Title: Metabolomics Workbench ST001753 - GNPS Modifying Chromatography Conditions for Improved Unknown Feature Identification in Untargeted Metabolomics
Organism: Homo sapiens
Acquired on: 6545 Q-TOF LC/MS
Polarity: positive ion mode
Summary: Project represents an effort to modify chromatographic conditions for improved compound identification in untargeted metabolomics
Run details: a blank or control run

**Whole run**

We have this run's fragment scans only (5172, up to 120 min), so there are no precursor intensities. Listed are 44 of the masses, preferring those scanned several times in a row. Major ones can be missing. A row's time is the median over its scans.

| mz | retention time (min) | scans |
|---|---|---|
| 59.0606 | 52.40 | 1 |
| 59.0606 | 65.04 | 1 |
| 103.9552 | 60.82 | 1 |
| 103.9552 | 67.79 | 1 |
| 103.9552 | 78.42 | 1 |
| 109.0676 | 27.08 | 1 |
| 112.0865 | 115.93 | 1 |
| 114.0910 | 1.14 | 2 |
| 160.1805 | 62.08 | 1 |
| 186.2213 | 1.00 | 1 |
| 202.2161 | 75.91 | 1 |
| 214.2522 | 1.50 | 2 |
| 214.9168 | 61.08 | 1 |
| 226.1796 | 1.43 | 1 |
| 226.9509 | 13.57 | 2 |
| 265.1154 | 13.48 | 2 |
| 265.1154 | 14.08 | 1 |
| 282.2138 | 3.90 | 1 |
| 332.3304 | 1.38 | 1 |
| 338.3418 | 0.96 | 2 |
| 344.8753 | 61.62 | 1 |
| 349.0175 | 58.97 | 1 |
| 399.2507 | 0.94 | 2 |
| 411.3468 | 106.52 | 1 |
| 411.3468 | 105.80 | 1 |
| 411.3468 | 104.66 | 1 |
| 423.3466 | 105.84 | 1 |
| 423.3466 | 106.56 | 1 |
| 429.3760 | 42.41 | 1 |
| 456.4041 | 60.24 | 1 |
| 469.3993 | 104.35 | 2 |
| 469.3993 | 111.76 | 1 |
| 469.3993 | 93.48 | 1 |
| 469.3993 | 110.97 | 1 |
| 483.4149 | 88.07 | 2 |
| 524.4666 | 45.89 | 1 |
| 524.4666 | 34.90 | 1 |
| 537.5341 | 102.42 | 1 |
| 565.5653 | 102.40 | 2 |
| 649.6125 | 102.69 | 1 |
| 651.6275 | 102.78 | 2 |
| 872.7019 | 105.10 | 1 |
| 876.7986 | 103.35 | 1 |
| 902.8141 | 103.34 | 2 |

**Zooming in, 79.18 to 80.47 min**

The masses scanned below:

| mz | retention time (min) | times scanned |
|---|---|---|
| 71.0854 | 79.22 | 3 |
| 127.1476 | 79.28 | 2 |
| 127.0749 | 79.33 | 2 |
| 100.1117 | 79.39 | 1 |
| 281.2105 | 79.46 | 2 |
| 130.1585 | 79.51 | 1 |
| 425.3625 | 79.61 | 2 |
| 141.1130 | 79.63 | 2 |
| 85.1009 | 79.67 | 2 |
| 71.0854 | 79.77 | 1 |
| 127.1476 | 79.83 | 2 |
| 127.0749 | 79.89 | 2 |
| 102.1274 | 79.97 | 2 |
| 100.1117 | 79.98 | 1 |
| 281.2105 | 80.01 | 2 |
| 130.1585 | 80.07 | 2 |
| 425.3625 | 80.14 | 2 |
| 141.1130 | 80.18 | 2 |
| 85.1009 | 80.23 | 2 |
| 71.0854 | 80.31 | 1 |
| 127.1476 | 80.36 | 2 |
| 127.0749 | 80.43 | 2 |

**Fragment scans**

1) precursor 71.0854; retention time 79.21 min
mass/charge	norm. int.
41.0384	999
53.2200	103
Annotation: Composition C5H11+; not identified further. (p = 0.99).
Peak assignments:
41.0384 C3H5+

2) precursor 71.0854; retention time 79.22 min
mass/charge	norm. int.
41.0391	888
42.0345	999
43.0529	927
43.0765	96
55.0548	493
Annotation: Composition C5H11+; not identified further. This scan alone may not settle the call.

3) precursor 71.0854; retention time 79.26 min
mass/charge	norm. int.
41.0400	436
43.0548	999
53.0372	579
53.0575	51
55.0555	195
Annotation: Composition C5H11+; not identified further. This scan alone may not settle the call.

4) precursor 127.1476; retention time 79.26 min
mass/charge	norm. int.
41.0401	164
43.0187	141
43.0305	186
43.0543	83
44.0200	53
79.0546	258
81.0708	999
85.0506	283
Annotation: Ion formula probably C9H19+. This spectrum alone may not be enough to confirm it. Much of the strong signal is not assigned to this ion.

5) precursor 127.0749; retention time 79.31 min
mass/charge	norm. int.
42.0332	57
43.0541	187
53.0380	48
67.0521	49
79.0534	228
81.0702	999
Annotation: Likely formula C7H10O2 ([M+H]+, ion C7H11O2+). (p = 0.90).
Peak assignments:
81.0702 C6H9+
79.0534 C6H7+
53.0380 C4H5+
43.0541 C3H7+

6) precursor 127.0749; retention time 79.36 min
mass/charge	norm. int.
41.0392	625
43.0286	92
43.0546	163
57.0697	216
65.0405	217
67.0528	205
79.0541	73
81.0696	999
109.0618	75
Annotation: Likely formula C7H10O2 ([M+H]+, ion C7H11O2+). (p = 0.87).
Peak assignments:
81.0696 C6H9+
79.0541 C6H7+
57.0697 C4H9+
43.0546 C3H7+
41.0392 C3H5+

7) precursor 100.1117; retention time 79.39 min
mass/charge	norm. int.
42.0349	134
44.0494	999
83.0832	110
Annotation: Likely formula C6H13N ([M+H]+, ion C6H14N+). (p = 0.85).
Possible structures for C6H13N [M+H]+ (probability):
0.25 CC1CCCCN1
0.11 3-methylidenepentan-2-amine, C=C(CC)C(C)N
0.08 3-methylpiperidine, CC1CCCNC1
0.06 Cyclohexylamine, NC1CCCCC1
0.50 something else
Peak assignments:
44.0494 C2H6N+
42.0349 C2H4N+

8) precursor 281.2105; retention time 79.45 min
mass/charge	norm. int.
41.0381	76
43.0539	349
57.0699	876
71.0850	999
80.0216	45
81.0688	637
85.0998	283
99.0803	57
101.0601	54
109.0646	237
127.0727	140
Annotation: Composition C17H29O3+; not identified further. (p = 0.99).
Peak assignments:
109.0646 C7H9O+
101.0601 C5H9O2+
99.0803 C6H11O+
81.0688 C6H9+
71.0850 C5H11+
57.0699 C4H9+
43.0539 C3H7+
41.0381 C3H5+

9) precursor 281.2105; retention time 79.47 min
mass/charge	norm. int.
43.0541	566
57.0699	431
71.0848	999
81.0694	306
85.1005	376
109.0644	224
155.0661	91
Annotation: Composition C17H29O3+; not identified further. (p = 0.99).
Peak assignments:
109.0644 C7H9O+
85.1005 C6H13+
81.0694 C6H9+
71.0848 C5H11+
57.0699 C4H9+
43.0541 C3H7+

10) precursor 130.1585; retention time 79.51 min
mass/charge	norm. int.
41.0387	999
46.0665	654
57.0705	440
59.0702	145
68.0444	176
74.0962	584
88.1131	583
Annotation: Composition C8H20N+; not identified further. (p = 1.00). Class: Organonitrogen compounds.
Peak assignments:
88.1131 C5H14N+
74.0962 C4H12N+
57.0705 C4H9+
41.0387 C3H5+

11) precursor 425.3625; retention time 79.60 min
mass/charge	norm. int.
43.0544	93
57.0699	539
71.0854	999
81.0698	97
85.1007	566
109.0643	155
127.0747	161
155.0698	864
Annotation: [M+H]+, C26H48O4, CC(C)CCCCCCOC(=O)C1CCCCC1C(=O)OCCCCCCC(C)C, DINCH [level 2].
Peak assignments:
155.0698 C8H11O3+
127.0747 C7H11O2+
109.0643 C7H9O+
85.1007 C6H13+ (*CCCC(C)C)
81.0698 C6H9+
71.0854 C5H11+ (*CCC(C)C)
57.0699 C4H9+ (*CC(C)C)

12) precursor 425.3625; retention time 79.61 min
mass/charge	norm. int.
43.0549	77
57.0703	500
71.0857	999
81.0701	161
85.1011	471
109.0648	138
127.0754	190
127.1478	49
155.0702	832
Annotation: Level 2: DINCH | C26H48O4 | [M+H]+ | C(CCCCC(C)C)COC(=O)C1CCCCC1C(=O)OCCCCCCC(C)C.
Peak assignments:
155.0702 C8H11O3+
127.1478 C9H19+ (*CCCCCCC(C)C)
127.0754 C7H11O2+
109.0648 C7H9O+
85.1011 C6H13+ (*CCCC(C)C)
81.0701 C6H9+
71.0857 C5H11+ (*CCC(C)C)
57.0703 C4H9+ (*CC(C)C)

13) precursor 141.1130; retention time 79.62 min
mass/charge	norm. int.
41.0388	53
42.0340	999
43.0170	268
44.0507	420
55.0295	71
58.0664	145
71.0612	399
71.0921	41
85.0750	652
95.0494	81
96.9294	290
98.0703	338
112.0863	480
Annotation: C6H12N4, seen as [M+H]+. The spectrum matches Methenamine, C1N2CN3CN1CN(C2)C3 (MSI level 2).
Peak assignments:
112.0863 C5H10N3+
98.0703 C4H8N3+
85.0750 C4H9N2+
71.0612 C3H7N2+
42.0340 C2H4N+

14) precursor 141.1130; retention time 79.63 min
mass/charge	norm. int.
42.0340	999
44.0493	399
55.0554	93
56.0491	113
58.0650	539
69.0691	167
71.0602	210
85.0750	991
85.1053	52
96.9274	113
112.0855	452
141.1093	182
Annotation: [M+H]+ of Methenamine (C6H12N4); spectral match. C1N2CN3CN1CN(C2)C3. (Organoheterocyclic compounds > Triazinanes).
Peak assignments:
85.0750 C4H9N2+
71.0602 C3H7N2+
58.0650 C3H8N+
44.0493 C2H6N+
42.0340 C2H4N+

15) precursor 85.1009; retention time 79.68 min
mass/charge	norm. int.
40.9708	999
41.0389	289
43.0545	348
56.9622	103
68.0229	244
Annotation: Composition C6H13+; not identified further.

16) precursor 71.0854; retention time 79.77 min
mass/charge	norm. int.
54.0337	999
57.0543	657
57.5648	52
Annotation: Ion formula probably C5H11+. Much of the strong signal is not assigned to this ion.

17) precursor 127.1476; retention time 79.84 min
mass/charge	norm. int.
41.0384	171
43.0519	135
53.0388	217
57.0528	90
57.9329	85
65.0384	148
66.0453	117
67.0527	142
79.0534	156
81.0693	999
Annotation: Composition C9H19+; not identified further. Much of the strong signal is not assigned to this ion.

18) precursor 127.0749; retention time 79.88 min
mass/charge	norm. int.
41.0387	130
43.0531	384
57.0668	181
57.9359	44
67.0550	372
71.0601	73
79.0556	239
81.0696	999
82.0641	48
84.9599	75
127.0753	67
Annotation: Ion formula probably C7H11O2+. This spectrum alone may not be enough to confirm it. (p = 0.83).
Peak assignments:
127.0753 C7H11O2+ precursor
81.0696 C6H9+
67.0550 C5H7+
41.0387 C3H5+

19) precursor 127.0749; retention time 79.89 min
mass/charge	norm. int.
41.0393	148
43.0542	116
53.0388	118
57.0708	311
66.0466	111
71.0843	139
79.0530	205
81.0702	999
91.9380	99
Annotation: Composition C7H11O2+; not identified further. (p = 1.00).
Peak assignments:
81.0702 C6H9+
57.0708 C4H9+
53.0388 C4H5+
43.0542 C3H7+
41.0393 C3H5+

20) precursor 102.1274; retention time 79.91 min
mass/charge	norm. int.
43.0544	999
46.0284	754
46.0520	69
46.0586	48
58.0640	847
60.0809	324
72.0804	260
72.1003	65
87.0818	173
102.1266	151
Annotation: Composition C6H16N+; not identified further. This scan alone may not settle the call.

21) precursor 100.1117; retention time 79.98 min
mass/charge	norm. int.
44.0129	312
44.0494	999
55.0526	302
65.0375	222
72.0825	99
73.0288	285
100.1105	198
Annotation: Composition C6H14N+; not identified further. This scan alone may not settle the call.

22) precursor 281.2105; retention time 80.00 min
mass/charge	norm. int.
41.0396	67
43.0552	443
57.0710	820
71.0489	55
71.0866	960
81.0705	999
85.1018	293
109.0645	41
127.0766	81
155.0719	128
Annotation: Composition C17H29O3+; not identified further. (p = 0.99).
Peak assignments:
109.0645 C7H9O+
85.1018 C6H13+
81.0705 C6H9+
71.0866 C5H11+
71.0489 C4H7O+
57.0710 C4H9+
43.0552 C3H7+
41.0396 C3H5+

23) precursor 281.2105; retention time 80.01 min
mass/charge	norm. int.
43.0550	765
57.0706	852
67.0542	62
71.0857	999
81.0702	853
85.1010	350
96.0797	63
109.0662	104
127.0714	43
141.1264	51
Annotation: Composition C17H29O3+; not identified further. (p = 0.99).
Peak assignments:
141.1264 C9H17O+
85.1010 C6H13+
81.0702 C6H9+
71.0857 C5H11+
67.0542 C5H7+
57.0706 C4H9+
43.0550 C3H7+

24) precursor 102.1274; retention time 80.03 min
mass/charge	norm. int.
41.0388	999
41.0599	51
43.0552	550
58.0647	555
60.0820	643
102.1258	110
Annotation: Composition C6H16N+; not identified further. (p = 1.00). Class: Organonitrogen compounds.
Peak assignments:
58.0647 C3H8N+
43.0552 C3H7+
41.0388 C3H5+

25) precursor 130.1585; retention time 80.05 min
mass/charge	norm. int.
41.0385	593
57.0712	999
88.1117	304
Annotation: Composition C8H20N+; not identified further.

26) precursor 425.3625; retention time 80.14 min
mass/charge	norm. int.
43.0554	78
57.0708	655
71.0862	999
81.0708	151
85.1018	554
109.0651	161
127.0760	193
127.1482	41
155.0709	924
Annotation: [M+H]+ of DINCH (C26H48O4); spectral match. CC(C)CCCCCCOC(=O)C1CCCCC1C(=O)OCCCCCCC(C)C.
Peak assignments:
155.0709 C8H11O3+
127.1482 C9H19+ (*CCCCCCC(C)C)
127.0760 C7H11O2+
109.0651 C7H9O+
85.1018 C6H13+ (*CCCC(C)C)
81.0708 C6H9+
71.0862 C5H11+ (*CCC(C)C)
57.0708 C4H9+ (*CC(C)C)

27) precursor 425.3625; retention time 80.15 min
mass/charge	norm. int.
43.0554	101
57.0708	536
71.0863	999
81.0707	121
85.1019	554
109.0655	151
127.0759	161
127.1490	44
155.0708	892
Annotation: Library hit: DINCH; C26H48O4; [M+H]+; CC(C)CCCCCCOC(=O)C1CCCCC1C(=O)OCCCCCCC(C)C.
Peak assignments:
155.0708 C8H11O3+
127.1490 C9H19+ (*CCCCCCC(C)C)
127.0759 C7H11O2+
109.0655 C7H9O+
85.1019 C6H13+ (*CCCC(C)C)
81.0707 C6H9+
71.0863 C5H11+ (*CCC(C)C)
57.0708 C4H9+ (*CC(C)C)

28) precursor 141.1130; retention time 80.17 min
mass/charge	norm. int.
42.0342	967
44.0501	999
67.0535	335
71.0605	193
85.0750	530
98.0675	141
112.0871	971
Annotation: Neutral formula C6H12N4 ([M+H]+); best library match Methenamine, SMILES C1N2CN3CN1CN(C2)C3. (Organoheterocyclic compounds > Triazinanes).
Peak assignments:
112.0871 C5H10N3+
85.0750 C4H9N2+
71.0605 C3H7N2+
44.0501 C2H6N+
42.0342 C2H4N+

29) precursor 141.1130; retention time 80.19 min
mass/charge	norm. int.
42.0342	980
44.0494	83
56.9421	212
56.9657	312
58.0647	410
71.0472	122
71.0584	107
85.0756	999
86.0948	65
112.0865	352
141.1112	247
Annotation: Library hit: Methenamine; C6H12N4; [M+H]+; C1N2CN3CN1CN(C2)C3.
Peak assignments:
112.0865 C5H10N3+
85.0756 C4H9N2+
58.0647 C3H8N+
44.0494 C2H6N+
42.0342 C2H4N+

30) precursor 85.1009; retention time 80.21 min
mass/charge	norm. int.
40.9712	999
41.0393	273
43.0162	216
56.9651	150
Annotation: Composition C6H13+; not identified further. Much of the strong signal is not assigned to this ion.

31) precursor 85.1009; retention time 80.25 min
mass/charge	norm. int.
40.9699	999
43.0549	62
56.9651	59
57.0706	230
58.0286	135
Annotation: Composition C6H13+; not identified further. Much of the strong signal is not assigned to this ion.

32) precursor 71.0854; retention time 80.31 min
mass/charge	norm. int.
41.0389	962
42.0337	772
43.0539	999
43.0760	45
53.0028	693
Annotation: Composition C5H11+; not identified further. (p = 0.98).
Peak assignments:
43.0539 C3H7+
41.0389 C3H5+

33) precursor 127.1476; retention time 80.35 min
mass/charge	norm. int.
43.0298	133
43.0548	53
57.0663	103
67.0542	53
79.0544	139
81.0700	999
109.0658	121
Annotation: Ion formula probably C9H19+. This spectrum alone may not be enough to confirm it. Much of the strong signal is not assigned to this ion.

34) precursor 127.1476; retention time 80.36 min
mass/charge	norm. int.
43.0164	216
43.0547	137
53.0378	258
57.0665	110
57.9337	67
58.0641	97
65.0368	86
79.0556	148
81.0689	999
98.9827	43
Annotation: Ion formula probably C9H19+. This spectrum alone may not be enough to confirm it. Much of the strong signal is not assigned to this ion.

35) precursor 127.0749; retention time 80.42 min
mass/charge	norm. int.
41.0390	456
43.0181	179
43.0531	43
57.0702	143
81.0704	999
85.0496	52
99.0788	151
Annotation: Composition C7H11O2+; not identified further. (p = 1.00).
Peak assignments:
81.0704 C6H9+
57.0702 C4H9+
43.0531 C3H7+
43.0181 C2H3O+
41.0390 C3H5+

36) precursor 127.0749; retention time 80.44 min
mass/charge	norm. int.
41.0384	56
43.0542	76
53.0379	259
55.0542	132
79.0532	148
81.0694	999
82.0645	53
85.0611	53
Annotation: Composition C7H11O2+; not identified further. (p = 1.00).
Peak assignments:
81.0694 C6H9+
79.0532 C6H7+
55.0542 C4H7+
53.0379 C4H5+
43.0542 C3H7+
41.0384 C3H5+

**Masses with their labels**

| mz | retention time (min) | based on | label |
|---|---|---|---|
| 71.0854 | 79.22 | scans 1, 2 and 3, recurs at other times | C5H11+ (perhaps background, or a peak's tail) |
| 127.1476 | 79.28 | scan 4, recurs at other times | tentatively C9H19+ (the spectrum may be mixed) (perhaps background, or a peak's tail) |
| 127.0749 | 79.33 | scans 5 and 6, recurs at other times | probably C7H10O2 [M+H]+ (perhaps background, or a peak's tail) |
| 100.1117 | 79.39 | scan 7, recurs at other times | probably C6H13N [M+H]+ (perhaps background, or a peak's tail) |
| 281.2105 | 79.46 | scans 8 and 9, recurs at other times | C17H29O3+ (perhaps background, or a peak's tail) |
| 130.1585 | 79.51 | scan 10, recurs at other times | C8H20N+ (perhaps background, or a peak's tail) |
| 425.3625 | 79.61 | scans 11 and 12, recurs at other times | putatively DINCH, C26H48O4 [M+H]+, usually a lab contaminant (perhaps background, or a peak's tail) |
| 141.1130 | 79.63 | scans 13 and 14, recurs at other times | putatively Methenamine, C6H12N4 [M+H]+, usually a lab contaminant (perhaps background, or a peak's tail) |
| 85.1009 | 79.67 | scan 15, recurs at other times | probably C6H13+ (perhaps background, or a peak's tail) |
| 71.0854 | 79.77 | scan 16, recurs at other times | tentatively C5H11+ (the spectrum may be mixed) (perhaps background, or a peak's tail) |
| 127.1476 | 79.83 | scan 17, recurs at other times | probably C9H19+ (the spectrum may be mixed) (perhaps background, or a peak's tail) |
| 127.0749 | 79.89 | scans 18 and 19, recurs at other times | tentatively C7H11O2+ (perhaps background, or a peak's tail) |
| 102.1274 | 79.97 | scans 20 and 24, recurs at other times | probably C6H16N+ (perhaps background, or a peak's tail) |
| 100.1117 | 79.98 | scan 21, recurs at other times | probably C6H14N+ (perhaps background, or a peak's tail) |
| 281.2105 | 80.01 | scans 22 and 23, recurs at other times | C17H29O3+ (perhaps background, or a peak's tail) |
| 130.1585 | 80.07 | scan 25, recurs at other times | probably C8H20N+ (perhaps background, or a peak's tail) |
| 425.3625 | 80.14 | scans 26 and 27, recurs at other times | putatively DINCH, C26H48O4 [M+H]+, usually a lab contaminant (perhaps background, or a peak's tail) |
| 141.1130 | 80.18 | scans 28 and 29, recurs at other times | putatively Methenamine, C6H12N4 [M+H]+, usually a lab contaminant (perhaps background, or a peak's tail) |
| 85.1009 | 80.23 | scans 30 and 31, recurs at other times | probably C6H13+ (the spectrum may be mixed) (perhaps background, or a peak's tail) |
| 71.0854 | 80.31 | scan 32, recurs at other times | C5H11+ (perhaps background, or a peak's tail) |
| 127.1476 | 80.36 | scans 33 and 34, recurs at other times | tentatively C9H19+ (the spectrum may be mixed) (perhaps background, or a peak's tail) |
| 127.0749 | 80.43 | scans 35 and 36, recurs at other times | C7H11O2+ (perhaps background, or a peak's tail) |